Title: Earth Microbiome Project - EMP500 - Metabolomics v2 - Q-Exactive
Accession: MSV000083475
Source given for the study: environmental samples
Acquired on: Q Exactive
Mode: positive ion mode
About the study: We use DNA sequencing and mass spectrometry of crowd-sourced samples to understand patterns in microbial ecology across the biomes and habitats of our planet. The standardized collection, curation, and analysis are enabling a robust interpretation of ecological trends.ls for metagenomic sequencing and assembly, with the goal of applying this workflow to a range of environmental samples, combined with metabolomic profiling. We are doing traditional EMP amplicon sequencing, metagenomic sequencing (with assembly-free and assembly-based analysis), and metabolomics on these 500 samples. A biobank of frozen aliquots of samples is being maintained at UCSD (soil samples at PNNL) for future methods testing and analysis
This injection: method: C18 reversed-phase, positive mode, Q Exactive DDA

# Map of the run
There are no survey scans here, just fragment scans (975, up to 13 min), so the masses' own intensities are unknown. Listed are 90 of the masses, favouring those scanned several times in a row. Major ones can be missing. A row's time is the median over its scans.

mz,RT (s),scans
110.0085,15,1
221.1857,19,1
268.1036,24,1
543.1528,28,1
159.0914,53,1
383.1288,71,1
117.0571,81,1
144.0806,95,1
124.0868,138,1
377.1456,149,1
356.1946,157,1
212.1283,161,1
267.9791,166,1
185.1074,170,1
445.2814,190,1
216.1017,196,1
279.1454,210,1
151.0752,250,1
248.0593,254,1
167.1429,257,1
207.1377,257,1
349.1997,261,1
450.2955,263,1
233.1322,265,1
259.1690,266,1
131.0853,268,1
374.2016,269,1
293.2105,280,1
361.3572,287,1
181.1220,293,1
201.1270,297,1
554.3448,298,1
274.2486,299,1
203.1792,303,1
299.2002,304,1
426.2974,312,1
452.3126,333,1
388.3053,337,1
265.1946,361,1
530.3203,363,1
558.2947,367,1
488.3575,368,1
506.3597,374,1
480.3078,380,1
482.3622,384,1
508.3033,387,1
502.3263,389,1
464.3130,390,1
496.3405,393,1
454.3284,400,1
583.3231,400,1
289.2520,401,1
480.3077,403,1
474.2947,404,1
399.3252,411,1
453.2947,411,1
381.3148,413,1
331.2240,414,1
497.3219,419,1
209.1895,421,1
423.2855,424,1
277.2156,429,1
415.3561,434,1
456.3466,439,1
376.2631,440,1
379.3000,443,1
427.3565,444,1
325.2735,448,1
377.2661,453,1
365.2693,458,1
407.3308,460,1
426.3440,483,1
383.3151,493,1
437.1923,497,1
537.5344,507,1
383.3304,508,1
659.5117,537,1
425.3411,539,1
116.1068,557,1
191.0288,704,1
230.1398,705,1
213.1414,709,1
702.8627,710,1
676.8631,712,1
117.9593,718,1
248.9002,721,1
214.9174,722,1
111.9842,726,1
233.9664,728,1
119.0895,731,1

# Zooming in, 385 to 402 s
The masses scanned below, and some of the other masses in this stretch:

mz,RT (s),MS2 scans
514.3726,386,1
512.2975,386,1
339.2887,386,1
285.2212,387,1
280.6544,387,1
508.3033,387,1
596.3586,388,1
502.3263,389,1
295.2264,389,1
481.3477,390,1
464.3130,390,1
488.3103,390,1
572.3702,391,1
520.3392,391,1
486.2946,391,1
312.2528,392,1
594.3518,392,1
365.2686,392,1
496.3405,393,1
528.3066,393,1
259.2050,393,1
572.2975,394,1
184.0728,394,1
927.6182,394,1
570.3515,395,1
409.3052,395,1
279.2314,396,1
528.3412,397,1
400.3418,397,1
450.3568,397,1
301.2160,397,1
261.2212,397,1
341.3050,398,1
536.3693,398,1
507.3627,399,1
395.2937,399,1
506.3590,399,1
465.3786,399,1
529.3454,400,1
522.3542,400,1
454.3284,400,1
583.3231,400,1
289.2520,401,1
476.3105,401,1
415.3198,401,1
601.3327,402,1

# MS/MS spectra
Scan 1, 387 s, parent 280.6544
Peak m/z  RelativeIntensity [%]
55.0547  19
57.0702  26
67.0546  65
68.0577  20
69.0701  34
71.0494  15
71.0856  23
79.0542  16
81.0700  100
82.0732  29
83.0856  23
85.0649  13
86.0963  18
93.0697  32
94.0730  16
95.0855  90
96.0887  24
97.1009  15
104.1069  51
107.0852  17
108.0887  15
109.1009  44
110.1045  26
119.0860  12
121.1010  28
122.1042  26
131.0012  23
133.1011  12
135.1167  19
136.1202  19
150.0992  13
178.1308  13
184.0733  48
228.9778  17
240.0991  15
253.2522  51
Small ions: 79.0542 C6H7+, 71.0856 C5H11+, 71.0494 C4H7O+, 69.0701 C5H9+, 67.0546 C5H7+, 57.0702 C4H9+, 55.0547 C4H7+. No confident formula. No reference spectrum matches.

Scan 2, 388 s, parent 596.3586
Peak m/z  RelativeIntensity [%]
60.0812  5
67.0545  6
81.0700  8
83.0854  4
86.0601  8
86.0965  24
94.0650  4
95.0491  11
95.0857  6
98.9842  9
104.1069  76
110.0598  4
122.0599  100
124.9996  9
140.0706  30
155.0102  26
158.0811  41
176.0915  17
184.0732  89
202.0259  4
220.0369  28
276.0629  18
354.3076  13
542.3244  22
A weak lead: LPC 22:4, C30H54NO7P, [M+Na]+. The selected precursor is its M+2 isotope peak.

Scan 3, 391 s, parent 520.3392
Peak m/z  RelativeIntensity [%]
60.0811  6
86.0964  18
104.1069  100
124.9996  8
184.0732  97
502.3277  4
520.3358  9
lysophosphatidylcholine; LPC 18:2; C26H50NO7P; [M+H]+.
Peak formulas, by exact mass: 60.0811 C3H10N+; 86.0964 C5H12N+; 104.1069 C5H14NO+; 124.9996 C2H6O4P+; 184.0732 C5H15NO4P+; 502.3277 C26H49NO6P+; 520.3358 C26H51NO7P+ precursor

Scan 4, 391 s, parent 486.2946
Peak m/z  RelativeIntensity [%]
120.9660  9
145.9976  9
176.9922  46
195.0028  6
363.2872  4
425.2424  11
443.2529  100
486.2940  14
[M+Na]+ of LPE O-18:2, C23H46NO6P.
Peak formulas, by exact mass: 145.9976 C2H6NNaO3P+; 176.9922 C3H7NaO5P+; 195.0028 C3H9NaO6P+; 363.2872 C21H40NaO3+; 425.2424 C21H39NaO5P+; 443.2529 C21H41NaO6P+; 486.2940 C23H46NNaO6P+ precursor

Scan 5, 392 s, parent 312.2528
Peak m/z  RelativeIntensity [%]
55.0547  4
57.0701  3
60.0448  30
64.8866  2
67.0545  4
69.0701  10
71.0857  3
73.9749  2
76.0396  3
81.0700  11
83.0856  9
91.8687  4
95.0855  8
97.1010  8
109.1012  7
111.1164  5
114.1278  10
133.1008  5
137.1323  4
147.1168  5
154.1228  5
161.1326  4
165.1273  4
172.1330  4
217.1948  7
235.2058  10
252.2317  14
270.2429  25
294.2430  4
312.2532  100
Ion formula C18H34NO3+; adduct and structure open.
Peak formulas, by exact mass: 55.0547 C4H7+; 57.0701 C4H9+; 60.0448 C2H6NO+; 67.0545 C5H7+; 69.0701 C5H9+; 71.0857 C5H11+; 76.0396 C2H6NO2+; 81.0700 C6H9+; 83.0856 C6H11+; 95.0855 C7H11+; 97.1010 C7H13+; 109.1012 C8H13+; 111.1164 C8H15+; 114.1278 C7H16N+; 133.1008 C10H13+; 137.1323 C10H17+; 147.1168 C11H15+; 154.1228 C9H16NO+; 161.1326 C12H17+; 165.1273 C11H17O+; 172.1330 C9H18NO2+; 217.1948 C16H25+; 235.2058 C16H27O+; 252.2317 C16H30NO+; 270.2429 C16H32NO2+; 294.2430 C18H32NO2+; 312.2532 C18H34NO3+ precursor

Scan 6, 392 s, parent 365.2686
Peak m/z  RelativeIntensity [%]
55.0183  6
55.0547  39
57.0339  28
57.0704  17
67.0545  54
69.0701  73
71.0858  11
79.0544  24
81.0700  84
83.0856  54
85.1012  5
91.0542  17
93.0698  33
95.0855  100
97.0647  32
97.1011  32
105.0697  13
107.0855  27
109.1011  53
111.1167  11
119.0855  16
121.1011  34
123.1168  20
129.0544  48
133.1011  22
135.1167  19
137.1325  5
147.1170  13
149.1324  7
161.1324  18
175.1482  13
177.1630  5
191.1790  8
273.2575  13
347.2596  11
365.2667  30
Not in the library, but it fragments like FA 20:3;O2 offset by +26.0157 = +C2H2. Ion C22H37O4+, neutral C22H36O4. Probably C2H2 more (two carbons and a double bond); the site is not known. The scaffold is a hypothesis.
Peak formulas, by exact mass: 55.0547 C4H7+; 57.0339 C3H5O+; 57.0704 C4H9+; 67.0545 C5H7+; 69.0701 C5H9+; 71.0858 C5H11+; 79.0544 C6H7+; 81.0700 C6H9+; 83.0856 C6H11+; 85.1012 C6H13+; 91.0542 C7H7+; 93.0698 C7H9+; 95.0855 C7H11+; 97.0647 C6H9O+; 97.1011 C7H13+; 105.0697 C8H9+; 107.0855 C8H11+; 109.1011 C8H13+; 111.1167 C8H15+; 119.0855 C9H11+; 121.1011 C9H13+; 123.1168 C9H15+; 133.1011 C10H13+; 135.1167 C10H15+; 137.1325 C10H17+; 147.1170 C11H15+; 149.1324 C11H17+; 161.1324 C12H17+; 175.1482 C13H19+; 177.1630 C13H21+; 365.2667 C22H37O4+ precursor

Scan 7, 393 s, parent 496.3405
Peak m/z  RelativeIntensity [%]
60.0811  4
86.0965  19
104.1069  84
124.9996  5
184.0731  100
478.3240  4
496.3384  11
[M+H]+ of LPC 16:0, C24H50NO7P (rule-based lipid annotation).
Peak formulas, by exact mass: 60.0811 C3H10N+; 86.0965 C5H12N+; 104.1069 C5H14NO+; 124.9996 C2H6O4P+; 184.0731 C5H15NO4P+; 496.3384 C24H51NO7P+ precursor

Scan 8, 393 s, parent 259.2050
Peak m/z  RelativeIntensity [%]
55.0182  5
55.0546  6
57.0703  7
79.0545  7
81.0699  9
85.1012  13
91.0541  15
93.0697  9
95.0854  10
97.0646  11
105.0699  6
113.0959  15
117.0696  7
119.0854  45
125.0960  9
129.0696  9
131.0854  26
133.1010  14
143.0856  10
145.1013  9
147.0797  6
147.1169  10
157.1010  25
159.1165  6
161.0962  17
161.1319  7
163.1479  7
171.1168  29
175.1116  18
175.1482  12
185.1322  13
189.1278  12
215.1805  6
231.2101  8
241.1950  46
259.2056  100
Ion formula C18H27O+; adduct and structure open.
Peak formulas, by exact mass: 55.0182 C3H3O+; 55.0546 C4H7+; 57.0703 C4H9+; 79.0545 C6H7+; 81.0699 C6H9+; 85.1012 C6H13+; 91.0541 C7H7+; 93.0697 C7H9+; 95.0854 C7H11+; 97.0646 C6H9O+; 105.0699 C8H9+; 113.0959 C7H13O+; 117.0696 C9H9+; 119.0854 C9H11+; 125.0960 C8H13O+; 129.0696 C10H9+; 131.0854 C10H11+; 133.1010 C10H13+; 143.0856 C11H11+; 145.1013 C11H13+; 147.0797 C10H11O+; 147.1169 C11H15+; 157.1010 C12H13+; 159.1165 C12H15+; 161.0962 C11H13O+; 161.1319 C12H17+; 163.1479 C12H19+; 171.1168 C13H15+; 175.1116 C12H15O+; 175.1482 C13H19+; 185.1322 C14H17+; 189.1278 C13H17O+; 231.2101 C17H27+; 241.1950 C18H25+; 259.2056 C18H27O+ precursor

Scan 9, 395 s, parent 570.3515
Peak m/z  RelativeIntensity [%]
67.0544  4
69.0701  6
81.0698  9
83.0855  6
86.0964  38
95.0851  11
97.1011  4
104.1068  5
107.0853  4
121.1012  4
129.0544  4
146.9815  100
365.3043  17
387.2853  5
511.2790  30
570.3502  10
C28H54NNaO7P+; most likely C28H54NO7P as [M+Na]+. No structure assigned.
Peak formulas, by exact mass: 67.0544 C5H7+; 69.0701 C5H9+; 81.0698 C6H9+; 83.0855 C6H11+; 86.0964 C5H12N+; 95.0851 C7H11+; 97.1011 C7H13+; 104.1068 C5H14NO+; 107.0853 C8H11+; 121.1012 C9H13+; 129.0544 C6H9O3+; 146.9815 C2H5NaO4P+; 365.3043 C23H41O3+; 387.2853 C23H40NaO3+; 511.2790 C25H45NaO7P+; 570.3502 C28H54NNaO7P+ precursor

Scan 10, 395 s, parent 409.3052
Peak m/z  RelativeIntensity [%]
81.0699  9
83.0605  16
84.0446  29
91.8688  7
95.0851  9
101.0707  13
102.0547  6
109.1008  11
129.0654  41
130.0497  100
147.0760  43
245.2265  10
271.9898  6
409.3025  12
C23H41N2O4+; most likely C23H40N2O4 as [M+H]+. No structure assigned.
Peak formulas, by exact mass: 81.0699 C6H9+; 83.0605 C4H7N2+; 84.0446 C4H6NO+; 95.0851 C7H11+; 101.0707 C4H9N2O+; 102.0547 C4H8NO2+; 109.1008 C8H13+; 129.0654 C5H9N2O2+; 130.0497 C5H8NO3+; 147.0760 C5H11N2O3+; 245.2265 C18H29+; 409.3025 C23H41N2O4+ precursor

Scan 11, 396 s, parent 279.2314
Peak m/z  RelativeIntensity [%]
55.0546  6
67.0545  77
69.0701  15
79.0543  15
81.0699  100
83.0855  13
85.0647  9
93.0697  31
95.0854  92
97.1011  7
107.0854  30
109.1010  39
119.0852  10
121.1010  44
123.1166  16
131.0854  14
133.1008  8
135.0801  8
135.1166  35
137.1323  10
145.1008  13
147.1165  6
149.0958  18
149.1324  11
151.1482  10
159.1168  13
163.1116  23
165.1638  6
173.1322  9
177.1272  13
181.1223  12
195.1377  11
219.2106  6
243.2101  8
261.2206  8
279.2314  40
Ion formula C18H31O2+; adduct and structure open.
Peak formulas, by exact mass: 55.0546 C4H7+; 67.0545 C5H7+; 69.0701 C5H9+; 79.0543 C6H7+; 81.0699 C6H9+; 83.0855 C6H11+; 85.0647 C5H9O+; 93.0697 C7H9+; 95.0854 C7H11+; 97.1011 C7H13+; 107.0854 C8H11+; 109.1010 C8H13+; 119.0852 C9H11+; 121.1010 C9H13+; 123.1166 C9H15+; 131.0854 C10H11+; 133.1008 C10H13+; 135.0801 C9H11O+; 135.1166 C10H15+; 137.1323 C10H17+; 145.1008 C11H13+; 147.1165 C11H15+; 149.0958 C10H13O+; 149.1324 C11H17+; 151.1482 C11H19+; 163.1116 C11H15O+; 165.1638 C12H21+; 177.1272 C12H17O+; 181.1223 C11H17O2+; 195.1377 C12H19O2+; 219.2106 C16H27+; 243.2101 C18H27+; 261.2206 C18H29O+; 279.2314 C18H31O2+ precursor

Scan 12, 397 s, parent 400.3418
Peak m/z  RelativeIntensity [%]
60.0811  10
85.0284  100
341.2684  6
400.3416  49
Ion formula C23H46NO4+; adduct and structure open.
Peak formulas, by exact mass: 60.0811 C3H10N+; 85.0284 C4H5O2+; 341.2684 C20H37O4+; 400.3416 C23H46NO4+ precursor

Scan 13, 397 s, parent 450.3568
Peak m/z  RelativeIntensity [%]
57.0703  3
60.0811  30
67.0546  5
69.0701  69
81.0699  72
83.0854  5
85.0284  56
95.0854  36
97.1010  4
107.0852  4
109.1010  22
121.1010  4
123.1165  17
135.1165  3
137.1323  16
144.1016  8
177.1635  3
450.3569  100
Ion formula C27H48NO4+; adduct and structure open.
Peak formulas, by exact mass: 57.0703 C4H9+; 60.0811 C3H10N+; 67.0546 C5H7+; 69.0701 C5H9+; 81.0699 C6H9+; 83.0854 C6H11+; 85.0284 C4H5O2+; 95.0854 C7H11+; 97.1010 C7H13+; 107.0852 C8H11+; 109.1010 C8H13+; 121.1010 C9H13+; 123.1165 C9H15+; 135.1165 C10H15+; 137.1323 C10H17+; 144.1016 C7H14NO2+; 177.1635 C13H21+; 450.3569 C27H48NO4+ precursor

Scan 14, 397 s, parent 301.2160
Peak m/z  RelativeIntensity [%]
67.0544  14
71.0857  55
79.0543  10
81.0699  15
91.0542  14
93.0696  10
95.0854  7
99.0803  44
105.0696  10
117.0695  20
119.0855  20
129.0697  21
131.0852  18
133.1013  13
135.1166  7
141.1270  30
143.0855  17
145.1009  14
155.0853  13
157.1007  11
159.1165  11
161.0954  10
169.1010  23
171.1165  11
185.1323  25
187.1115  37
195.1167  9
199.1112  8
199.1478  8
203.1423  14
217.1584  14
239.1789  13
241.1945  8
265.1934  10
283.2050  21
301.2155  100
Ion formula C20H29O2+; adduct and structure open.
Peak formulas, by exact mass: 67.0544 C5H7+; 71.0857 C5H11+; 79.0543 C6H7+; 81.0699 C6H9+; 91.0542 C7H7+; 93.0696 C7H9+; 95.0854 C7H11+; 99.0803 C6H11O+; 105.0696 C8H9+; 117.0695 C9H9+; 119.0855 C9H11+; 129.0697 C10H9+; 131.0852 C10H11+; 133.1013 C10H13+; 135.1166 C10H15+; 141.1270 C9H17O+; 143.0855 C11H11+; 145.1009 C11H13+; 155.0853 C12H11+; 157.1007 C12H13+; 159.1165 C12H15+; 161.0954 C11H13O+; 169.1010 C13H13+; 171.1165 C13H15+; 185.1323 C14H17+; 187.1115 C13H15O+; 199.1112 C14H15O+; 199.1478 C15H19+; 203.1423 C14H19O+; 217.1584 C15H21O+; 239.1789 C18H23+; 241.1945 C18H25+; 283.2050 C20H27O+; 301.2155 C20H29O2+ precursor

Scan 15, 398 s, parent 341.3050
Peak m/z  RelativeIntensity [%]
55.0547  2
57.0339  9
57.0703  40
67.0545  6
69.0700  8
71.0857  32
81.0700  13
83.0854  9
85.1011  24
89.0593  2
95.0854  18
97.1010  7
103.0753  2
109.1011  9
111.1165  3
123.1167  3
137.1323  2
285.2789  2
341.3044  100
Ion formula C21H41O3+; adduct and structure open. Likely class: Glycerolipids.
Peak formulas, by exact mass: 55.0547 C4H7+; 57.0339 C3H5O+; 57.0703 C4H9+; 67.0545 C5H7+; 69.0700 C5H9+; 71.0857 C5H11+; 81.0700 C6H9+; 83.0854 C6H11+; 85.1011 C6H13+; 95.0854 C7H11+; 97.1010 C7H13+; 103.0753 C5H11O2+; 109.1011 C8H13+; 111.1165 C8H15+; 123.1167 C9H15+; 137.1323 C10H17+; 285.2789 C18H37O2+; 341.3044 C21H41O3+ precursor

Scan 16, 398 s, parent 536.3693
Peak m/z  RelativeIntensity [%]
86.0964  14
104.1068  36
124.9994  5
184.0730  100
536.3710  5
LPC 19:1, C27H54NO7P, [M+H]+; lysophosphatidylcholine by its class-specific fragments.
Peak formulas, by exact mass: 86.0964 C5H12N+; 104.1068 C5H14NO+; 124.9994 C2H6O4P+; 184.0730 C5H15NO4P+; 536.3710 C27H55NO7P+ precursor

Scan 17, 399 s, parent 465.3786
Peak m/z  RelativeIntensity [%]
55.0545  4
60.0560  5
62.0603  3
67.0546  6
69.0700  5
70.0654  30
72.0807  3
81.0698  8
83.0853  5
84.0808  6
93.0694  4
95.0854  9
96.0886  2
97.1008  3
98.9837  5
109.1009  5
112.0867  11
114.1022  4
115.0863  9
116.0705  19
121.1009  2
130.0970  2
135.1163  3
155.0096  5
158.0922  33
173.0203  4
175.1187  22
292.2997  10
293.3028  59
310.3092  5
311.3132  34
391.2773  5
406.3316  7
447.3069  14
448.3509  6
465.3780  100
Small ions: 158.0922 C6H12N3O2+, 116.0705 C5H10NO2+, 115.0863 C5H11N2O+, 114.1022 C5H12N3+, 112.0867 C5H10N3+, 109.1009 C8H13+, 97.1008 C7H13+, 95.0854 C7H11+, 93.0694 C7H9+, 84.0808 C5H10N+, 83.0853 C6H11+, 81.0698 C6H9+, 70.0654 C4H8N+, 69.0700 C5H9+, 67.0546 C5H7+, 62.0603 C2H8NO+, 55.0545 C4H7+. Commonly read as 70.0654 (proline immonium), though other structures fit. No confident formula. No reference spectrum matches.

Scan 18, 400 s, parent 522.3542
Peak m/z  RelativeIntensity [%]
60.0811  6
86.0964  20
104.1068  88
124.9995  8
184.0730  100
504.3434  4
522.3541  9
Lipid: LPC 18:1 (C26H52NO7P, [M+H]+).
Peak formulas, by exact mass: 60.0811 C3H10N+; 86.0964 C5H12N+; 104.1068 C5H14NO+; 124.9995 C2H6O4P+; 184.0730 C5H15NO4P+; 504.3434 C26H51NO6P+; 522.3541 C26H53NO7P+ precursor

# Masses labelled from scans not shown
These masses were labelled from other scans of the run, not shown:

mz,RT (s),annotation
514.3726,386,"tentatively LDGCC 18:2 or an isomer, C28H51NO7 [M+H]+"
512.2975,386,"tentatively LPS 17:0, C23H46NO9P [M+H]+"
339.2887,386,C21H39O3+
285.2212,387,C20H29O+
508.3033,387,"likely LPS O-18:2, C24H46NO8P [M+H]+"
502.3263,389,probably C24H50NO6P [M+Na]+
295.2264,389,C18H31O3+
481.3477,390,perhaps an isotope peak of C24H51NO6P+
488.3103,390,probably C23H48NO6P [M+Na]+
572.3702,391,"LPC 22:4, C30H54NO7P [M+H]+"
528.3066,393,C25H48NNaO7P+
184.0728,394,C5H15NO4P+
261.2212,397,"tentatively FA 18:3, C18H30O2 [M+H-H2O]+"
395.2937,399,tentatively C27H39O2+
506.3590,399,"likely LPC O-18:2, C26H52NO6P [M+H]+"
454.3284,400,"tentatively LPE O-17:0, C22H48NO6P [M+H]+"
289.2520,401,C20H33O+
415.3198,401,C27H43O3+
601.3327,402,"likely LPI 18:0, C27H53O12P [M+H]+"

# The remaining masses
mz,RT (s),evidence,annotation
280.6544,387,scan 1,not assigned
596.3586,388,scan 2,perhaps an isotope peak of C30H54NNaO7P+
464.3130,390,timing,probably [M+H]+ of the molecule that gives 486.2946 (LPE O-18:2)
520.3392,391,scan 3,"LPC 18:2, C26H50NO7P [M+H]+"
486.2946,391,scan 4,"LPE O-18:2, C23H46NO6P [M+Na]+"
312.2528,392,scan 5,C18H34NO3+
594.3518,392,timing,probably [M+Na]+ of the molecule that gives 572.3702 (LPC 22:4)
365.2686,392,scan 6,C22H37O4+
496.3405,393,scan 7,"LPC 16:0, C24H50NO7P [M+H]+"
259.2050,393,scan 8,C18H27O+
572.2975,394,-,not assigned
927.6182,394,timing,probably [2M+H]+ of the molecule that gives 486.2946 (LPE O-18:2)
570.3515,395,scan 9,probably C28H54NO7P [M+Na]+
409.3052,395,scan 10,probably C23H40N2O4 [M+H]+
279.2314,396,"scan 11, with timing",probably [M+H]+ of the molecule that gives 261.2212 (tentatively FA 18:3)
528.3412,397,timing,probably [M+Na]+ of the molecule that gives 506.3590 (likely LPC O-18:2)
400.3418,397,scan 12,C23H46NO4+
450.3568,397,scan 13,C27H48NO4+
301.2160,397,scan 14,C20H29O2+
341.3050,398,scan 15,C21H41O3+
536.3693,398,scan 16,"LPC 19:1, C27H54NO7P [M+H]+"
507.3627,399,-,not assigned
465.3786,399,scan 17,not assigned
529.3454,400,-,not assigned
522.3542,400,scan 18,"LPC 18:1, C26H52NO7P [M+H]+"
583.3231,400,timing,probably [M+H-H2O]+ of the molecule that gives 601.3327 (likely LPI 18:0)
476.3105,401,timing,probably [M+Na]+ of the molecule that gives 454.3284 (tentatively LPE O-17:0)

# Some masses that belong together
- At 391 s, 2 masses probably come from one molecule, LPC 22:4 (C30H54NO7P): 572.3702 [M+H]+ and 594.3518 [M+Na]+.
- At 391 s, 3 masses probably come from one molecule, LPE O-18:2 (C23H46NO6P): 486.2946 [M+Na]+, 464.3130 [M+H]+ and 927.6182 [2M+H]+.
- At 397 s, 2 masses probably come from one molecule, tentatively FA 18:3 (C18H30O2): 261.2212 [M+H-H2O]+ and 279.2314 [M+H]+.
- At 399 s, 2 masses probably come from one molecule, likely LPC O-18:2 (C26H52NO6P): 506.3590 [M+H]+ and 528.3412 [M+Na]+.
- At 400 s, 2 masses probably come from one molecule, tentatively LPE O-17:0 (C22H48NO6P): 454.3284 [M+H]+ and 476.3105 [M+Na]+.
- At 402 s, 2 masses probably come from one molecule, likely LPI 18:0 (C27H53O12P): 601.3327 [M+H]+ and 583.3231 [M+H-H2O]+.